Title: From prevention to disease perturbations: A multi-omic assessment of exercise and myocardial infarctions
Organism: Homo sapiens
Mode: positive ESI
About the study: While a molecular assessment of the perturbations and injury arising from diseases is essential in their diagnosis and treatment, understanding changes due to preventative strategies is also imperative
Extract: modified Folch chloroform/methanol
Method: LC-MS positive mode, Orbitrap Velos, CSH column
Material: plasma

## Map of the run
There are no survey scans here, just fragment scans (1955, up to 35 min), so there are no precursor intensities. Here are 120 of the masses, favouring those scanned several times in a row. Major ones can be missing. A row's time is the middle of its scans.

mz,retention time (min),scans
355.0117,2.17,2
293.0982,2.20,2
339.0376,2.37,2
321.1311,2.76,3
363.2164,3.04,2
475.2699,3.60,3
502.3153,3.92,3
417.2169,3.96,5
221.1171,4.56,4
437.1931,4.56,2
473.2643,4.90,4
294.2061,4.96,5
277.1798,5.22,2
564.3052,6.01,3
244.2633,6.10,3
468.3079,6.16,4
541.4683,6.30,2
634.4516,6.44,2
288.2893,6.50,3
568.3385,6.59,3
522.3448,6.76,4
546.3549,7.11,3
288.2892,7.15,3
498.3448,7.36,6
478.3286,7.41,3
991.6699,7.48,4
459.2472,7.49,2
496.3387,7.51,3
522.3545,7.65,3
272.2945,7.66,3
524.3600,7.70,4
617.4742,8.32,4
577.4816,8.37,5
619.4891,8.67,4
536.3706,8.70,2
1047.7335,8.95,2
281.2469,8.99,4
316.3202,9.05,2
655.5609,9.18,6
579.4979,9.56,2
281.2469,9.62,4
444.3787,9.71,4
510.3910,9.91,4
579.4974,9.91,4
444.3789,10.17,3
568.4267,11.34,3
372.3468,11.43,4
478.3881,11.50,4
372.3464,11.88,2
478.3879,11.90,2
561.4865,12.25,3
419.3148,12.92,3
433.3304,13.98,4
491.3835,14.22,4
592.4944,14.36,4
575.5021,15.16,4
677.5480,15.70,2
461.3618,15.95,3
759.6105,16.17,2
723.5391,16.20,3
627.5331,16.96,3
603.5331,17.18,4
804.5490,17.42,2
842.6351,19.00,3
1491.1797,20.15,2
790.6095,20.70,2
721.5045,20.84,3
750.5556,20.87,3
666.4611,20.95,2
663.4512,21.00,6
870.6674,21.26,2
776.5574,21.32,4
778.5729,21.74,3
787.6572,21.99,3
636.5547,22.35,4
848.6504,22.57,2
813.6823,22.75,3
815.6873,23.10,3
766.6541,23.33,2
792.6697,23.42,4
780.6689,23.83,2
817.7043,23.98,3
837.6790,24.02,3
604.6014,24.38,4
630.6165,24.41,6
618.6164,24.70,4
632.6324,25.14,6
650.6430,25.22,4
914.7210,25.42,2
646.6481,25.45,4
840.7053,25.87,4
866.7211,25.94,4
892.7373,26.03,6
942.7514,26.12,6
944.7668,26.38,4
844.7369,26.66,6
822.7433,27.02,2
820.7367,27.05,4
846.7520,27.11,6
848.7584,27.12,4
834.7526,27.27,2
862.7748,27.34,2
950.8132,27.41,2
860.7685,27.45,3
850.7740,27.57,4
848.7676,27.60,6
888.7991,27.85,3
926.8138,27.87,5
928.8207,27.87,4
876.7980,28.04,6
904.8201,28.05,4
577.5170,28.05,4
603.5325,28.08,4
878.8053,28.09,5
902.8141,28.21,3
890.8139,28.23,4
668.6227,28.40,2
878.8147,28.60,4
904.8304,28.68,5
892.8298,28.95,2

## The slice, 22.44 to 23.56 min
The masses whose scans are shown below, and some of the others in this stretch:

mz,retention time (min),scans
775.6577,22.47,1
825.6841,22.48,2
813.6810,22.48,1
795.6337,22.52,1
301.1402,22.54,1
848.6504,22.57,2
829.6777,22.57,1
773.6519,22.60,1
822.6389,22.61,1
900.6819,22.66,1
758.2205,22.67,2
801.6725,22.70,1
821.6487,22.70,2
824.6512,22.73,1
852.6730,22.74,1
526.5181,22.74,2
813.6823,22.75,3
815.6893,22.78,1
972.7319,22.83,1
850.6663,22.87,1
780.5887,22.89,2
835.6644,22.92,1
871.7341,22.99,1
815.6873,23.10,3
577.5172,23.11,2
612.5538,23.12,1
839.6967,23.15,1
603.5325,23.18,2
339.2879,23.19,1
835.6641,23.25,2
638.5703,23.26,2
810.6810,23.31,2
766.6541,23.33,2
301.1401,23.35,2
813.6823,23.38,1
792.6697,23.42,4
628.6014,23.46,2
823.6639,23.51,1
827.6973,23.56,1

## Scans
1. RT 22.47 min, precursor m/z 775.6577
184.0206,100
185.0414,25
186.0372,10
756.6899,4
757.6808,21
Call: Best ion formula, uncertain: C44H90N2O6P+. What was isolated is the M+2 isotope of that ion.

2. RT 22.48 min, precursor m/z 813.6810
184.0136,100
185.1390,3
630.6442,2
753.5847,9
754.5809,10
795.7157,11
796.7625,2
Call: Probably SM 42:2;O2, C47H93N2O6P, as [M+H]+. A better scan would help confirm this.

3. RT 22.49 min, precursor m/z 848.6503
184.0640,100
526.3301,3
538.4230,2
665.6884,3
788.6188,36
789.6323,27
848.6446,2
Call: Best ion formula, uncertain: C50H91NO7P+. A better scan would help confirm this.

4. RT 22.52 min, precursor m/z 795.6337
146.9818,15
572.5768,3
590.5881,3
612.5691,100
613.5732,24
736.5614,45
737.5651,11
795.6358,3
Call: Likely formula C44H89N2O6P ([M+Na]+, ion C44H89N2NaO6P+).
Peak assignments: 146.9818 C2H5NaO4P+; 736.5614 C41H80NNaO6P+; 795.6358 precursor

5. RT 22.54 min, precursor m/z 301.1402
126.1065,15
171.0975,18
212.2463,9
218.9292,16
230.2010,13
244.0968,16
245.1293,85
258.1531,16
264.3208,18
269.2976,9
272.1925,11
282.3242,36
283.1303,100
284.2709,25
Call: Best ion formula, uncertain: C16H22NaO4+. A better scan would help confirm this.

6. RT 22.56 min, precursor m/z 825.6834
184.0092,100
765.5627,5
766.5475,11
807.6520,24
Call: Composition C48H94N2O6P+; not identified further. A better scan would help confirm this. Some main peaks are unassigned, so the spectrum may be mixed.

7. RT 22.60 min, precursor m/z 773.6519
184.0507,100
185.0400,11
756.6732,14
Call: Composition C44H90N2O6P+; not identified further. A better scan would help confirm this.

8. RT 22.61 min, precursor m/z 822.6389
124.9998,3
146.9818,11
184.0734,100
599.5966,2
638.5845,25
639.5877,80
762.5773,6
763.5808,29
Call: A weak lead: PC O-40:5, C48H88NO7P, [M+H]+.
Peak assignments: 184.0734 C5H15NO4P+; 639.5877 C47H75+; 762.5773 C45H81NO6P+

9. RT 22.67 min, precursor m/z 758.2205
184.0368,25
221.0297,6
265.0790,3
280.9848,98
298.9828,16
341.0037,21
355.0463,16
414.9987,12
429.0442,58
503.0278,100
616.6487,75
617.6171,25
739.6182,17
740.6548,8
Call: Likely siloxane background ion. A better scan would help confirm this.

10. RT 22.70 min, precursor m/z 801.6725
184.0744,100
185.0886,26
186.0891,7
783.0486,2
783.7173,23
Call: Best ion formula, uncertain: C46H92N2O6P+. What was isolated is the M+2 isotope of that ion.

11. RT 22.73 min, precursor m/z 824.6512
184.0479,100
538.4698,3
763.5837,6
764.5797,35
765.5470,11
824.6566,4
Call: Best ion formula, uncertain: C48H91NO7P+.

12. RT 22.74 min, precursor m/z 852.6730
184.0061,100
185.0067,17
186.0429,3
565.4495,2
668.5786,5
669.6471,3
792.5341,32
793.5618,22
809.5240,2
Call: Best ion formula, uncertain: C50H93NO7P+. What was isolated is the M+2 isotope of that ion.

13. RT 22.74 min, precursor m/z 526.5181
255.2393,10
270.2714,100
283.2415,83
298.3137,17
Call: Composition C33H68NO3+; not identified further. A better scan would help confirm this.

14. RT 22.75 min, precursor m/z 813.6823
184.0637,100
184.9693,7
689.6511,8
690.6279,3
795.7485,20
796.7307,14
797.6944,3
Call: Probably SM 42:2;O2, C47H93N2O6P, as [M+H]+. A better scan would help confirm this.

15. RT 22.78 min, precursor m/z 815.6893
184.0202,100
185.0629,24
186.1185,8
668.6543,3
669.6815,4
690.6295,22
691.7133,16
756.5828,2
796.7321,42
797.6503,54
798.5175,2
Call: Best ion formula, uncertain: C47H94N2O6P+. What was isolated is the M+2 isotope of that ion.

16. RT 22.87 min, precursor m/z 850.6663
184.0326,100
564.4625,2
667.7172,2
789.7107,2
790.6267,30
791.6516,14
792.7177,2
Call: Best ion formula, uncertain: C50H93NO7P+. A better scan would help confirm this.

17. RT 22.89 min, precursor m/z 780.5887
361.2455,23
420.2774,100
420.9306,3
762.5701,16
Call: Best ion formula, uncertain: C45H83NO7P+. A better scan would help confirm this.
Peak assignments: 420.2774 C25H41O3P+•

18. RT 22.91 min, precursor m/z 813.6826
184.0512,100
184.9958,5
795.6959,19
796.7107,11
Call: Best ion formula, uncertain: C47H94N2O6P+.
Peak assignments: 184.9958 C2H6N2O6P+

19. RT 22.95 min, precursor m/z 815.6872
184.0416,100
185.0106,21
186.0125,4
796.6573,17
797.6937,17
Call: Best ion formula, uncertain: C47H94N2O6P+. What was isolated is the M+2 isotope of that ion.

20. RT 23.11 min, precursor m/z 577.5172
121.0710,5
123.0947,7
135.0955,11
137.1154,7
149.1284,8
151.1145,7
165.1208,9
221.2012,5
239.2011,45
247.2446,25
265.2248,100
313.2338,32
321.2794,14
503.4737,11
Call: Best ion formula, uncertain: C37H69O4+. Some main peaks are unassigned, so the spectrum may be mixed.

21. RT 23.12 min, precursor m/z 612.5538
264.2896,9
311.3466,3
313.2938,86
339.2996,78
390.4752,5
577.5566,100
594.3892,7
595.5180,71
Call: Best ion formula, uncertain: C37H74NO5+. A better scan would help confirm this.

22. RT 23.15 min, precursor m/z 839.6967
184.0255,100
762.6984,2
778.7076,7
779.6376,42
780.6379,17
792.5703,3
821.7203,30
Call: Best ion formula, uncertain: C49H96N2O6P+. A better scan would help confirm this.

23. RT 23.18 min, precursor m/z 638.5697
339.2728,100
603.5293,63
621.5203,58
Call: Best ion formula, uncertain: C39H76NO5+. Some main peaks are unassigned, so the spectrum may be mixed.

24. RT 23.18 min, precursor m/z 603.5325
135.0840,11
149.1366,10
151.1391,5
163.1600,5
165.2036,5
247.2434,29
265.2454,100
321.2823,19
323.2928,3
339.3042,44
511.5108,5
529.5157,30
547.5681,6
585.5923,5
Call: Composition C39H71O4+; not identified further. A better scan would help confirm this. Some main peaks are unassigned, so the spectrum may be mixed.

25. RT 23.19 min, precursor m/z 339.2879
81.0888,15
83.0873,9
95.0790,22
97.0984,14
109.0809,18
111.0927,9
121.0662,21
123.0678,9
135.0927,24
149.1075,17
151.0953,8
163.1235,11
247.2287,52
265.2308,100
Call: Best ion formula, uncertain: C21H39O3+. A better scan would help confirm this. Some main peaks are unassigned, so the spectrum may be mixed.

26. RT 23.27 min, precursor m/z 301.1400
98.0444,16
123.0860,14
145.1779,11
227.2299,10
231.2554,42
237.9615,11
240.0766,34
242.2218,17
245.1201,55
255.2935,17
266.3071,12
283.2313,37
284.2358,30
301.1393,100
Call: Best ion formula, uncertain: C16H22NaO4+.

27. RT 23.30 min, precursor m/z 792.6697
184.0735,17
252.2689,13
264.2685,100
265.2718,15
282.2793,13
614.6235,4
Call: A weak lead: HexCer 42:2;O2, C48H91NO8, [M+H-H2O]+.
Peak assignments: 252.2689 C17H34N+; 264.2685 C18H34N+; 282.2793 C18H36NO+

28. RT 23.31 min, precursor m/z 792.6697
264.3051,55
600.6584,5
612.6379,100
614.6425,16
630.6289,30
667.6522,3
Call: Best ion formula, uncertain: C48H90NO7+.

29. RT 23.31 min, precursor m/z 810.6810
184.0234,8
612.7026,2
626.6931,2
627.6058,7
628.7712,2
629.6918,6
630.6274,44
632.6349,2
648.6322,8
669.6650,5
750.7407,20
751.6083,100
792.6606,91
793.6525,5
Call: Composition C48H92NO8+; not identified further.

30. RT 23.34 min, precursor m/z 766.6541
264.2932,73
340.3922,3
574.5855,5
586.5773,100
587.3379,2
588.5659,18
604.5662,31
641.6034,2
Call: Likely formula C46H89NO8 ([M+H-H2O]+, ion C46H88NO7+). A better scan would help confirm this.
Peak assignments: 586.5773 C36H76NO4+; 604.5662 C39H74NO3+

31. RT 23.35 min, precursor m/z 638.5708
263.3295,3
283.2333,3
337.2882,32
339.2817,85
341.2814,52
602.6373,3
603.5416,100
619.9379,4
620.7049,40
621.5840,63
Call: Composition C39H76NO5+; not identified further. A better scan would help confirm this. Some main peaks are unassigned, so the spectrum may be mixed.

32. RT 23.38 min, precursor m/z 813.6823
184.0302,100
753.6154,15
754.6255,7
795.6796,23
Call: Likely formula C47H93N2O6P ([M+H]+, ion C47H94N2O6P+).
Peak assignments: 753.6154 C45H86O6P+

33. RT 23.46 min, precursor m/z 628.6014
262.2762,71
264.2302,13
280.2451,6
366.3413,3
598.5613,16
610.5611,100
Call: Composition C42H78NO2+; not identified further. A better scan would help confirm this. Some main peaks are unassigned, so the spectrum may be mixed.

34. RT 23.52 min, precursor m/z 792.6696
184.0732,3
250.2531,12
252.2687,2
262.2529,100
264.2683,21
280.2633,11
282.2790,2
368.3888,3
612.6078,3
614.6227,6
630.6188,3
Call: A weak lead: HexCer 42:2;O2, C48H91NO8, [M+H-H2O]+.
Peak assignments: 250.2531 C17H32N+; 262.2529 C18H32N+; 264.2683 C18H34N+; 280.2633 C18H34NO+; 614.6227 C42H80NO+

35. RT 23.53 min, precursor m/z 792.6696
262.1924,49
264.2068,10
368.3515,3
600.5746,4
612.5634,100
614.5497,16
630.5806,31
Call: A weak lead: HexCer 42:2;O2, C48H91NO8, [M+H-H2O]+. A better scan would help confirm this.
Peak assignments: 262.1924 C17H26O2+•; 612.5634 C45H72+•; 614.5497 C40H72NO3+; 630.5806 C41H76NO3+

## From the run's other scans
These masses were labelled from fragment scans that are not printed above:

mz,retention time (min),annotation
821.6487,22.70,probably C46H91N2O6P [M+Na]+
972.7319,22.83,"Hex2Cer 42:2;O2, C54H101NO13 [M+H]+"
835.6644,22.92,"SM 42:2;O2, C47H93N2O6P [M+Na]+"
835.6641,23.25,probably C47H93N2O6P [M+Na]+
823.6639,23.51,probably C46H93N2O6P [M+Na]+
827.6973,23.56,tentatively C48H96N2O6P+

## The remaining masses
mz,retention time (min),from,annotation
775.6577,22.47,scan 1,perhaps an isotope peak of C44H90N2O6P+
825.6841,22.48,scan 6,probably C48H94N2O6P+ (the spectrum may be mixed)
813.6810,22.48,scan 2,"likely SM 42:2;O2, C47H93N2O6P [M+H]+"
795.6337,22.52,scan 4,probably C44H89N2O6P [M+Na]+
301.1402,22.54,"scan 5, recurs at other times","tentatively C16H22NaO4+ (perhaps background, or a peak's tail)"
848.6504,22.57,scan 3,tentatively C50H91NO7P+
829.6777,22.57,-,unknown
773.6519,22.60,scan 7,probably C44H90N2O6P+
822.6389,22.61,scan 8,"tentatively PC O-40:5, C48H88NO7P [M+H]+"
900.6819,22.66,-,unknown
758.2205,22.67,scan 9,probably a siloxane background ion
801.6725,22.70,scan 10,perhaps an isotope peak of C46H92N2O6P+
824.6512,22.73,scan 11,tentatively C48H91NO7P+
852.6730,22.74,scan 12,perhaps an isotope peak of C50H93NO7P+
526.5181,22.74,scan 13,probably C33H68NO3+
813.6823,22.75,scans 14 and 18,"likely SM 42:2;O2, C47H93N2O6P [M+H]+"
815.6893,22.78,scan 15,perhaps an isotope peak of C47H94N2O6P+
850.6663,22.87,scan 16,tentatively C50H93NO7P+
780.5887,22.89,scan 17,tentatively C45H83NO7P+
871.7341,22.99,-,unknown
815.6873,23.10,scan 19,perhaps an isotope peak of C47H94N2O6P+
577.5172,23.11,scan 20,tentatively C37H69O4+ (the spectrum may be mixed)
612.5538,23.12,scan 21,tentatively C37H74NO5+
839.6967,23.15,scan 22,tentatively C49H96N2O6P+
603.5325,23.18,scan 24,probably C39H71O4+ (the spectrum may be mixed)
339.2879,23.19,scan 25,tentatively C21H39O3+ (the spectrum may be mixed)
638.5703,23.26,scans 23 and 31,tentatively C39H76NO5+ (the spectrum may be mixed)
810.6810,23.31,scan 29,probably C48H92NO8+
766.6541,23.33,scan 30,probably C46H89NO8 [M+H-H2O]+
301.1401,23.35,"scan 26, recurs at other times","tentatively C16H22NaO4+ (perhaps background, or a peak's tail)"
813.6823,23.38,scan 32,probably C47H93N2O6P [M+H]+
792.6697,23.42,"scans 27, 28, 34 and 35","tentatively HexCer 42:2;O2, C48H91NO8 [M+H-H2O]+"
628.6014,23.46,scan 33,probably C42H78NO2+ (the spectrum may be mixed)